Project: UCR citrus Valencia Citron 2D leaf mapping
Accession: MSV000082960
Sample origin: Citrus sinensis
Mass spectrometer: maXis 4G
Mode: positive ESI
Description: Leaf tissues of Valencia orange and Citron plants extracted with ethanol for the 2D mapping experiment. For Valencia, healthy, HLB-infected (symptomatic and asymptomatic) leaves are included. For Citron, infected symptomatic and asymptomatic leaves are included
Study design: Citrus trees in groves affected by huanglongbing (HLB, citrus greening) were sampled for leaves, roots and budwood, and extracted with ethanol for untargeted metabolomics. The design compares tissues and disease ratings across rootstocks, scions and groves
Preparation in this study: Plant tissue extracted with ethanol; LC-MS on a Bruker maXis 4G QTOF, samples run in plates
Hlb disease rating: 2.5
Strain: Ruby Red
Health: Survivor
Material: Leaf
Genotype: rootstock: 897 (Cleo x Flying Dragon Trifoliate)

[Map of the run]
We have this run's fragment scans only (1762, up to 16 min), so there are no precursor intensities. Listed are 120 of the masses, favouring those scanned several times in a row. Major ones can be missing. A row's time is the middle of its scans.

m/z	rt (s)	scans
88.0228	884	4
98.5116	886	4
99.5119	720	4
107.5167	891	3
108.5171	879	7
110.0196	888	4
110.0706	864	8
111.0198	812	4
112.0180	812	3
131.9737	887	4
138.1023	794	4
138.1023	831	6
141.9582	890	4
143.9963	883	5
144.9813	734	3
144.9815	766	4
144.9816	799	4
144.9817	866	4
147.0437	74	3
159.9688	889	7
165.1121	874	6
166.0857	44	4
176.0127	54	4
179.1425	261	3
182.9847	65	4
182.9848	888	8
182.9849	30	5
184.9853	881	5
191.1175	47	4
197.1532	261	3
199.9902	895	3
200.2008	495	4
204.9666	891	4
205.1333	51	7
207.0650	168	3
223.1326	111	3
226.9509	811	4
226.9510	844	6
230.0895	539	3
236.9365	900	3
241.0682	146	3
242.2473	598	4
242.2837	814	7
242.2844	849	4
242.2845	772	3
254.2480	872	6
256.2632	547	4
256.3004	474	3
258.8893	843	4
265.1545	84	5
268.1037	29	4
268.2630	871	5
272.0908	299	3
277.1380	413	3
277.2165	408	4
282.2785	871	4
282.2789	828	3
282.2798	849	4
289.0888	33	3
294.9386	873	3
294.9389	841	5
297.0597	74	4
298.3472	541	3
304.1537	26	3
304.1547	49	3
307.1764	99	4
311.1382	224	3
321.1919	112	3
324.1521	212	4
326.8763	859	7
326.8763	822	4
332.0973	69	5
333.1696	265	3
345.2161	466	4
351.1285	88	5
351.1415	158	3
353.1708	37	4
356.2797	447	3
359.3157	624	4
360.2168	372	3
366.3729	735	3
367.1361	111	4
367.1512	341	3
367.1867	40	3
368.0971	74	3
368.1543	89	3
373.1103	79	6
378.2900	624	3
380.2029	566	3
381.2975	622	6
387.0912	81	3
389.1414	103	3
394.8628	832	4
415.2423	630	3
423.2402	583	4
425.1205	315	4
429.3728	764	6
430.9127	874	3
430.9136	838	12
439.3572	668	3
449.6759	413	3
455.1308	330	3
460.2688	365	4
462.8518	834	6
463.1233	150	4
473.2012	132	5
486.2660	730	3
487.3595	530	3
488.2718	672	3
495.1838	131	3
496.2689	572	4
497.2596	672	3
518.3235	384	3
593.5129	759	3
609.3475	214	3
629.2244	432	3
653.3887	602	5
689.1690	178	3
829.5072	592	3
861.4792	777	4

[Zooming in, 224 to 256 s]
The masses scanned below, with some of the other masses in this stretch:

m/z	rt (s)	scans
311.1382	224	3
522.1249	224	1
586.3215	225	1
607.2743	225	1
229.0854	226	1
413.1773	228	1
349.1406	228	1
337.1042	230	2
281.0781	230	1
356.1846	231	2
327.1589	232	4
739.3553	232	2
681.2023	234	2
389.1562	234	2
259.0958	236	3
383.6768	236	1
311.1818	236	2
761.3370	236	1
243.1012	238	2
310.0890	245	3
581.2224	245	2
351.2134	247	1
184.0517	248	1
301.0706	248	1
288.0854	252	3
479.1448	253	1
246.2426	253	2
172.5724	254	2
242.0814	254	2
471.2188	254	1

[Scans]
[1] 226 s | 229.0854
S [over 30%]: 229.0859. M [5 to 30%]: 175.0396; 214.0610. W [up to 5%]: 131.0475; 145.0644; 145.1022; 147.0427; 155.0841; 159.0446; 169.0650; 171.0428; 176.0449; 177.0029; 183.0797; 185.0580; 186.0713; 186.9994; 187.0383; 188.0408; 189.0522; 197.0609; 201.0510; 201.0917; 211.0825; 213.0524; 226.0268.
Likely formula C14H12O3 ([M+H]+, ion C14H13O3+). Confidence 0.96.
Peak assignments: 229.0859 precursor; 213.0524 C13H9O3+ (loss of CH4); 201.0917 C13H13O2+ (loss of CO); 197.0609 C13H9O2+ (loss of CH4O); 187.0383 C11H7O3+ (loss of C3H6); 185.0580 C12H9O2+ (loss of C2H4O); 183.0797 C13H11O+ (loss of CH2O2); 175.0396 C10H7O3+ (loss of C4H6); 171.0428 C11H7O2+ (loss of C3H6O); 169.0650 C12H9O+ (loss of C2H4O2); 159.0446 C10H7O2+ (loss of C4H6O); 155.0841 C12H11+ (loss of C2H2O3); 147.0427 C9H7O2+ (loss of C5H6O); 145.1022 C11H13+ (loss of C3O3); 145.0644 C10H9O+ (loss of C4H4O2); 131.0475 C9H7O+ (loss of C5H6O2)
Candidates for C14H12O3 [M+H]+, with the chance of each: Seselin, CC1(C)C=Cc2c(ccc3ccc(=O)oc23)O1 0.19; Xanthyletin, CC1(C)C=Cc2cc3ccc(=O)oc3cc2O1 0.11; something else 0.70

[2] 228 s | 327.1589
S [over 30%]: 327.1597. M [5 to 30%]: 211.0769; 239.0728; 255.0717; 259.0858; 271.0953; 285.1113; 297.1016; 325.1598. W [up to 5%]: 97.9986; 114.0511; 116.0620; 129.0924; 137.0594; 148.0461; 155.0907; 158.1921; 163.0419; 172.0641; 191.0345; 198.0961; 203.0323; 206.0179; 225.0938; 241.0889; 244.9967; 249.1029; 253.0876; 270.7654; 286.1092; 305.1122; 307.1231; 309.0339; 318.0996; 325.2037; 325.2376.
Ion formula probably C20H23O4+.

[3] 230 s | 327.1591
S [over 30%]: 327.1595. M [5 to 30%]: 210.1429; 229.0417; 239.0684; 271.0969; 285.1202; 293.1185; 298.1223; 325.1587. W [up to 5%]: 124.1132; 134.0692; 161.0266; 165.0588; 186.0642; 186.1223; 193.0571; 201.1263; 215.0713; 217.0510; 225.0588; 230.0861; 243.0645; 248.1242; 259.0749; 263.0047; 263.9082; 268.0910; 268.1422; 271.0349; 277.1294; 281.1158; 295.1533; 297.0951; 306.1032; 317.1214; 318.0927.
Ion formula probably C20H23O4+.

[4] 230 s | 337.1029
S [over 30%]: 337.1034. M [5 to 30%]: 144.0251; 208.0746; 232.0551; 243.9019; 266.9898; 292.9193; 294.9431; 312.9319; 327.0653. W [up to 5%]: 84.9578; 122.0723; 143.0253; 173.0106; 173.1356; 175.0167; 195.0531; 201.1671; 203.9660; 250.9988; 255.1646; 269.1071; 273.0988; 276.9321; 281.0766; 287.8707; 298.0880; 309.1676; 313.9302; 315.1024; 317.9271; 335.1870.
Ion formula probably C18H18NaO5+. This scan alone may not settle the call.

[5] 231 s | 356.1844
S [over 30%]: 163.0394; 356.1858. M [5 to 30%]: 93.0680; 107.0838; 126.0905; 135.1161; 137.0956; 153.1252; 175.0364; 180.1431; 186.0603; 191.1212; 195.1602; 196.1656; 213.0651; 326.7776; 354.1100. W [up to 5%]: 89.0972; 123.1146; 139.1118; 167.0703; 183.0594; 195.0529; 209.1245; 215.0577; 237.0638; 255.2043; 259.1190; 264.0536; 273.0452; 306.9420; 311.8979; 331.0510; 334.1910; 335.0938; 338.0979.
Ion formula probably C21H26NO4+. This scan alone may not settle the call. Confidence 0.81.
Peak assignments: 356.1858 precursor; 167.0703 C9H11O3+; 163.0394 C9H7O3+; 139.1118 C9H15O+; 137.0956 C9H13O+; 135.1161 C10H15+; 126.0905 C7H12NO+; 89.0972 C5H13O+

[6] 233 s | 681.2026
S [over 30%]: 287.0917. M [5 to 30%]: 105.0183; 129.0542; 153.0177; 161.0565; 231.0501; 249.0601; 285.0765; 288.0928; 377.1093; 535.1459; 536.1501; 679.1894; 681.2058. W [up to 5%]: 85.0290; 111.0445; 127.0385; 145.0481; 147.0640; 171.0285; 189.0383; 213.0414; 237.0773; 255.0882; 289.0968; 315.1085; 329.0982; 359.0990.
Likely formula C31H36O17 ([M+H]+, ion C31H37O17+). Confidence 0.97. Class: Flavonoids.
Peak assignments: 681.2058 precursor; 535.1459 C25H27O13+; 377.1093 C15H21O11+; 287.0917 C16H15O5+; 285.0765 C16H13O5+; 249.0601 C9H13O8+; 237.0773 C12H13O5+; 231.0501 C9H11O7+; 153.0177 C7H5O4+; 147.0640 C6H11O4+; 145.0481 C6H9O4+; 129.0542 C6H9O3+; 105.0183 C3H5O4+; 85.0290 C4H5O2+
Candidates for C31H36O17 [M+H]+, with the chance of each: COc1ccc(C2CC(=O)c3c(O)cc(OC4OC(COC(=O)CC(=O)O)C(O)C(O)C4OC4OC(C)C(O)C(O)C4O)cc3O2)cc1 (in silico) 0.14; something else 0.86

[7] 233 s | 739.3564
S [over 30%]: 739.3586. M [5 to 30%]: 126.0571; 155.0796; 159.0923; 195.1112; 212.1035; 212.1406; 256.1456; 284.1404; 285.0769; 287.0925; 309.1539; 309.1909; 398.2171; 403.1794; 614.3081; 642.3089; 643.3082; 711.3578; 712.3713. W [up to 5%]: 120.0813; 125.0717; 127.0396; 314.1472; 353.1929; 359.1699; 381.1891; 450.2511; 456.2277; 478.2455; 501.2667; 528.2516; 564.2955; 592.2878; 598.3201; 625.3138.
Neutral losses: CO to 711.3578. Small ions: 120.0813 C8H10N+. Often a marker: 120.0813 (phenylalanine immonium); isomers are possible.

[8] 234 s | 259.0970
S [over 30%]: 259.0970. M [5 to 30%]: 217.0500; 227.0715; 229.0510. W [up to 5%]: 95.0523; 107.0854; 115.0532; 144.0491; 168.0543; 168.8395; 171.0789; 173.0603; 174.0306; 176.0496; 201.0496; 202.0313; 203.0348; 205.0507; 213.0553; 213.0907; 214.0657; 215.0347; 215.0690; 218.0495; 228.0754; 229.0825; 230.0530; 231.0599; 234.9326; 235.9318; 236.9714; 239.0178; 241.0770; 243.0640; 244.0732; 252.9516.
Ion formula C15H15O4+; adduct and structure open. Confidence 1.00.
Peak assignments: 259.0970 precursor; 243.0640 C14H11O4+ (loss of CH4); 229.0510 C13H9O4+ (loss of C2H6); 227.0715 C14H11O3+ (loss of CH4O); 217.0500 C12H9O4+ (loss of C3H6); 215.0690 C13H11O3+ (loss of C2H4O); 215.0347 C12H7O4+ (loss of C3H8); 213.0907 C14H13O2+ (loss of CH2O2); 213.0553 C13H9O3+ (loss of C2H6O); 205.0507 C11H9O4+ (loss of C4H6); 203.0348 C11H7O4+ (loss of C4H8); 173.0603 C11H9O2+ (loss of C4H6O2); 171.0789 C12H11O+ (loss of C3H4O3); 115.0532 C9H7+; 107.0854 C8H11+

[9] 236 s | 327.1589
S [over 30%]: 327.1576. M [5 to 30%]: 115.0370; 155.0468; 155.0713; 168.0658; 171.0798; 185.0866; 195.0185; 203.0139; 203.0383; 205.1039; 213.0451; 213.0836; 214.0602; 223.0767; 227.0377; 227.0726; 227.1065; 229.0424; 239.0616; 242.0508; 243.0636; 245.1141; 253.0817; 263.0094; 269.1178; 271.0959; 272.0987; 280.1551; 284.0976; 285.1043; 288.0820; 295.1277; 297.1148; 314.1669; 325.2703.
Ion formula probably C20H23O4+.

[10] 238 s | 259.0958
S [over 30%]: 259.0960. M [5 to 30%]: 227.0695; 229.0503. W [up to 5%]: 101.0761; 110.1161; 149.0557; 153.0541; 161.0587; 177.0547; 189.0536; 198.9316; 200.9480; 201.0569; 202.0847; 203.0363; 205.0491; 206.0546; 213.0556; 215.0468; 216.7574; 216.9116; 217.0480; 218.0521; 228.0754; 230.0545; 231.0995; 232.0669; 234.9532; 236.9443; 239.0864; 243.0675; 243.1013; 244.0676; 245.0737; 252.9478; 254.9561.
Ion formula C15H15O4+; adduct and structure open. This scan alone may not settle the call. Confidence 0.97.
Peak assignments: 259.0960 precursor; 231.0995 C14H15O3+ (loss of CO); 229.0503 C13H9O4+ (loss of C2H6); 227.0695 C14H11O3+ (loss of CH4O); 217.0480 C12H9O4+ (loss of C3H6); 213.0556 C13H9O3+ (loss of C2H6O); 205.0491 C11H9O4+ (loss of C4H6); 189.0536 C11H9O3+ (loss of C4H6O); 177.0547 C10H9O3+ (loss of C5H6O); 161.0587 C10H9O2+ (loss of C5H6O2); 153.0541 C8H9O3+

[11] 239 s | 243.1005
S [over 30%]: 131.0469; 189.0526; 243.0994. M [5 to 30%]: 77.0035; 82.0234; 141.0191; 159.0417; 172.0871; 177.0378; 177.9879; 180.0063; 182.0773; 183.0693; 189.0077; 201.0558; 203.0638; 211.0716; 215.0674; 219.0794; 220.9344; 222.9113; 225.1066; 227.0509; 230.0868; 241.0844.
Ion formula probably C15H15O3+. Some main peaks are unassigned, so the spectrum may be mixed.

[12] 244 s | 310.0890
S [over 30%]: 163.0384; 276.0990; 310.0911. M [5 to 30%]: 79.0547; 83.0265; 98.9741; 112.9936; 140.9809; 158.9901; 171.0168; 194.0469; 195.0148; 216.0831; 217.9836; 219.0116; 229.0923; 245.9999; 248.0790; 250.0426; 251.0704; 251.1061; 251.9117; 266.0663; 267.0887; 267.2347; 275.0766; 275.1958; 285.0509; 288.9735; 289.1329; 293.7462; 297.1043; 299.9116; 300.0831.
Neutral losses: H2S to 276.0990. Small ions: 79.0547 C6H7+.

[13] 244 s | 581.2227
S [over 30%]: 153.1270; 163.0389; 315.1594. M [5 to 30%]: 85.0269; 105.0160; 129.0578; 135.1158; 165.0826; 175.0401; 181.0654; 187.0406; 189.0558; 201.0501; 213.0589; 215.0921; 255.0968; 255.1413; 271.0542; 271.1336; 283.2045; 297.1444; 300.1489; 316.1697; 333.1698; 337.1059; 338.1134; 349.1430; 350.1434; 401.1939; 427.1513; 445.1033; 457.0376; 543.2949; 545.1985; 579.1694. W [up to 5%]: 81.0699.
Ion formula probably C28H37O13+. Confidence 0.83.
Peak assignments: 545.1985 C28H33O11+ (loss of 2 H2O); 401.1939 C23H29O6+; 333.1698 C19H25O5+; 315.1594 C19H23O4+; 283.2045 C20H27O+; 271.1336 C17H19O3+; 255.1413 C10H23O7+; 215.0921 C10H15O5+; 213.0589 C6H13O8+; 189.0558 C11H9O3+; 181.0654 C13H9O+; 175.0401 C10H7O3+; 163.0389 C9H7O3+; 153.1270 C10H17O+; 135.1158 C10H15+; 85.0269 C4H5O2+; 81.0699 C6H9+

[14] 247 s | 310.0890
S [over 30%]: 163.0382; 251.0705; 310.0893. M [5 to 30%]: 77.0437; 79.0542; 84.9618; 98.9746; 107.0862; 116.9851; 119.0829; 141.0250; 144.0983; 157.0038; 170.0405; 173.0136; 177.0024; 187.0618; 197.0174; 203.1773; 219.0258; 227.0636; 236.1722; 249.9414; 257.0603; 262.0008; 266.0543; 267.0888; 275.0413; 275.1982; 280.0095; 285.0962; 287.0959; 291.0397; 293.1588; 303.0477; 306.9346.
Neutral losses: C3H9NO2 to 219.0258. Small ions: 107.0862 C8H11+, 79.0542 C6H7+.

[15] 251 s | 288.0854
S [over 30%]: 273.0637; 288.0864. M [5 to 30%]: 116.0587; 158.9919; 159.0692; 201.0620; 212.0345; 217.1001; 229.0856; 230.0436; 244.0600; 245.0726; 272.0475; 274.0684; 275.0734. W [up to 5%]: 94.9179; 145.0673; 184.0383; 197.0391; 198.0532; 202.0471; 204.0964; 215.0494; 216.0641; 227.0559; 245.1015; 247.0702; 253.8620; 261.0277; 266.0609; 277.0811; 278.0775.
Likely formula C15H13NO5 ([M+H]+, ion C15H14NO5+). This scan alone may not settle the call. Confidence 0.77.
Peak assignments: 288.0864 precursor; 244.0600 C13H10NO4+ (loss of C2H4O); 230.0436 C12H8NO4+ (loss of C3H6O); 229.0856 C14H13O3+ (loss of CHNO2); 216.0641 C12H10NO3+ (loss of C3H4O2); 184.0383 C11H6NO2+

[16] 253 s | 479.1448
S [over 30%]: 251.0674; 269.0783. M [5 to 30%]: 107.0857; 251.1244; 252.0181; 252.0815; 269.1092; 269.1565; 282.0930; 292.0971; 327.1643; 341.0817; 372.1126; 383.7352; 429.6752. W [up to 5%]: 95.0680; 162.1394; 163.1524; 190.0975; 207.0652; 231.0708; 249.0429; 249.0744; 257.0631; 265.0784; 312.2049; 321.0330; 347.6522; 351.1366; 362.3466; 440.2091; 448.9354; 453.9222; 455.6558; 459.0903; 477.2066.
Ion formula probably C28H24NaO6+. Another ion of the same compound would help confirm this. Confidence 0.66.
Peak assignments: 341.0817 C22H13O4+; 251.0674 C14H12NaO3+; 207.0652 C11H11O4+; 107.0857 C8H11+

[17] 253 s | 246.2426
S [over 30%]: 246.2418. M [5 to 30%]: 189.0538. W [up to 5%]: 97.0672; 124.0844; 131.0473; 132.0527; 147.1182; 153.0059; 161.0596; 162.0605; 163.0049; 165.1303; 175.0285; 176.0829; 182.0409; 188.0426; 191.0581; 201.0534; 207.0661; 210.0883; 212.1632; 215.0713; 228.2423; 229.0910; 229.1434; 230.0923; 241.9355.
Ion formula C14H32NO2+; adduct and structure open. This scan alone may not settle the call.

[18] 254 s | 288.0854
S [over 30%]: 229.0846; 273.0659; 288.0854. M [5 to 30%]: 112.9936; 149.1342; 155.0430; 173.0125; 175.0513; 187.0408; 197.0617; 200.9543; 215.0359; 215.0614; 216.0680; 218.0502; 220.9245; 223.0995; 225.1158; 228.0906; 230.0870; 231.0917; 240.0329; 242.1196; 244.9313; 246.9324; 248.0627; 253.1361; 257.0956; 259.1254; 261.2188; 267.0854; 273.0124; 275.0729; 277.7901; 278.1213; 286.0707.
Ion formula probably C15H14NO5+. This scan alone may not settle the call.

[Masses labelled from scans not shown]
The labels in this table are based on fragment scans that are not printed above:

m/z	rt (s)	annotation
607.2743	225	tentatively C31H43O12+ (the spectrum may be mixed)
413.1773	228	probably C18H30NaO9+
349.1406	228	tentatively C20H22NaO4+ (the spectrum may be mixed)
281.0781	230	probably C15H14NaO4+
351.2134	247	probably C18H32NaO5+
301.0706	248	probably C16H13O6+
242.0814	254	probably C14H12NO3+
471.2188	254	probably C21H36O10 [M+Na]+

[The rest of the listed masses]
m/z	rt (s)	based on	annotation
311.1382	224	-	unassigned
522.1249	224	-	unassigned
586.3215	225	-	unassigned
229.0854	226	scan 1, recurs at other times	probably C14H12O3 [M+H]+ (perhaps background, or a peak's tail)
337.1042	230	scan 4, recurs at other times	tentatively C18H18NaO5+ (perhaps background, or a peak's tail)
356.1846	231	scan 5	tentatively C21H26NO4+
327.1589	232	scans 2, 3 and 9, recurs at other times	tentatively C20H23O4+ (perhaps background, or a peak's tail)
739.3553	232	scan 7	unassigned
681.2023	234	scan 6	probably C31H36O17 [M+H]+
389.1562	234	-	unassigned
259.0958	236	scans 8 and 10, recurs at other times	C15H15O4+ (perhaps background, or a peak's tail)
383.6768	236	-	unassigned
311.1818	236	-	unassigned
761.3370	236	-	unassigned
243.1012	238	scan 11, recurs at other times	tentatively C15H15O3+ (the spectrum may be mixed) (perhaps background, or a peak's tail)
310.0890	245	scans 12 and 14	unassigned
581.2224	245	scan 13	tentatively C28H37O13+
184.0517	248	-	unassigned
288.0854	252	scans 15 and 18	probably C15H13NO5 [M+H]+
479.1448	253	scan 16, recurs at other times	tentatively C28H24NaO6+ (perhaps background, or a peak's tail)
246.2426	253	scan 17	probably C14H32NO2+
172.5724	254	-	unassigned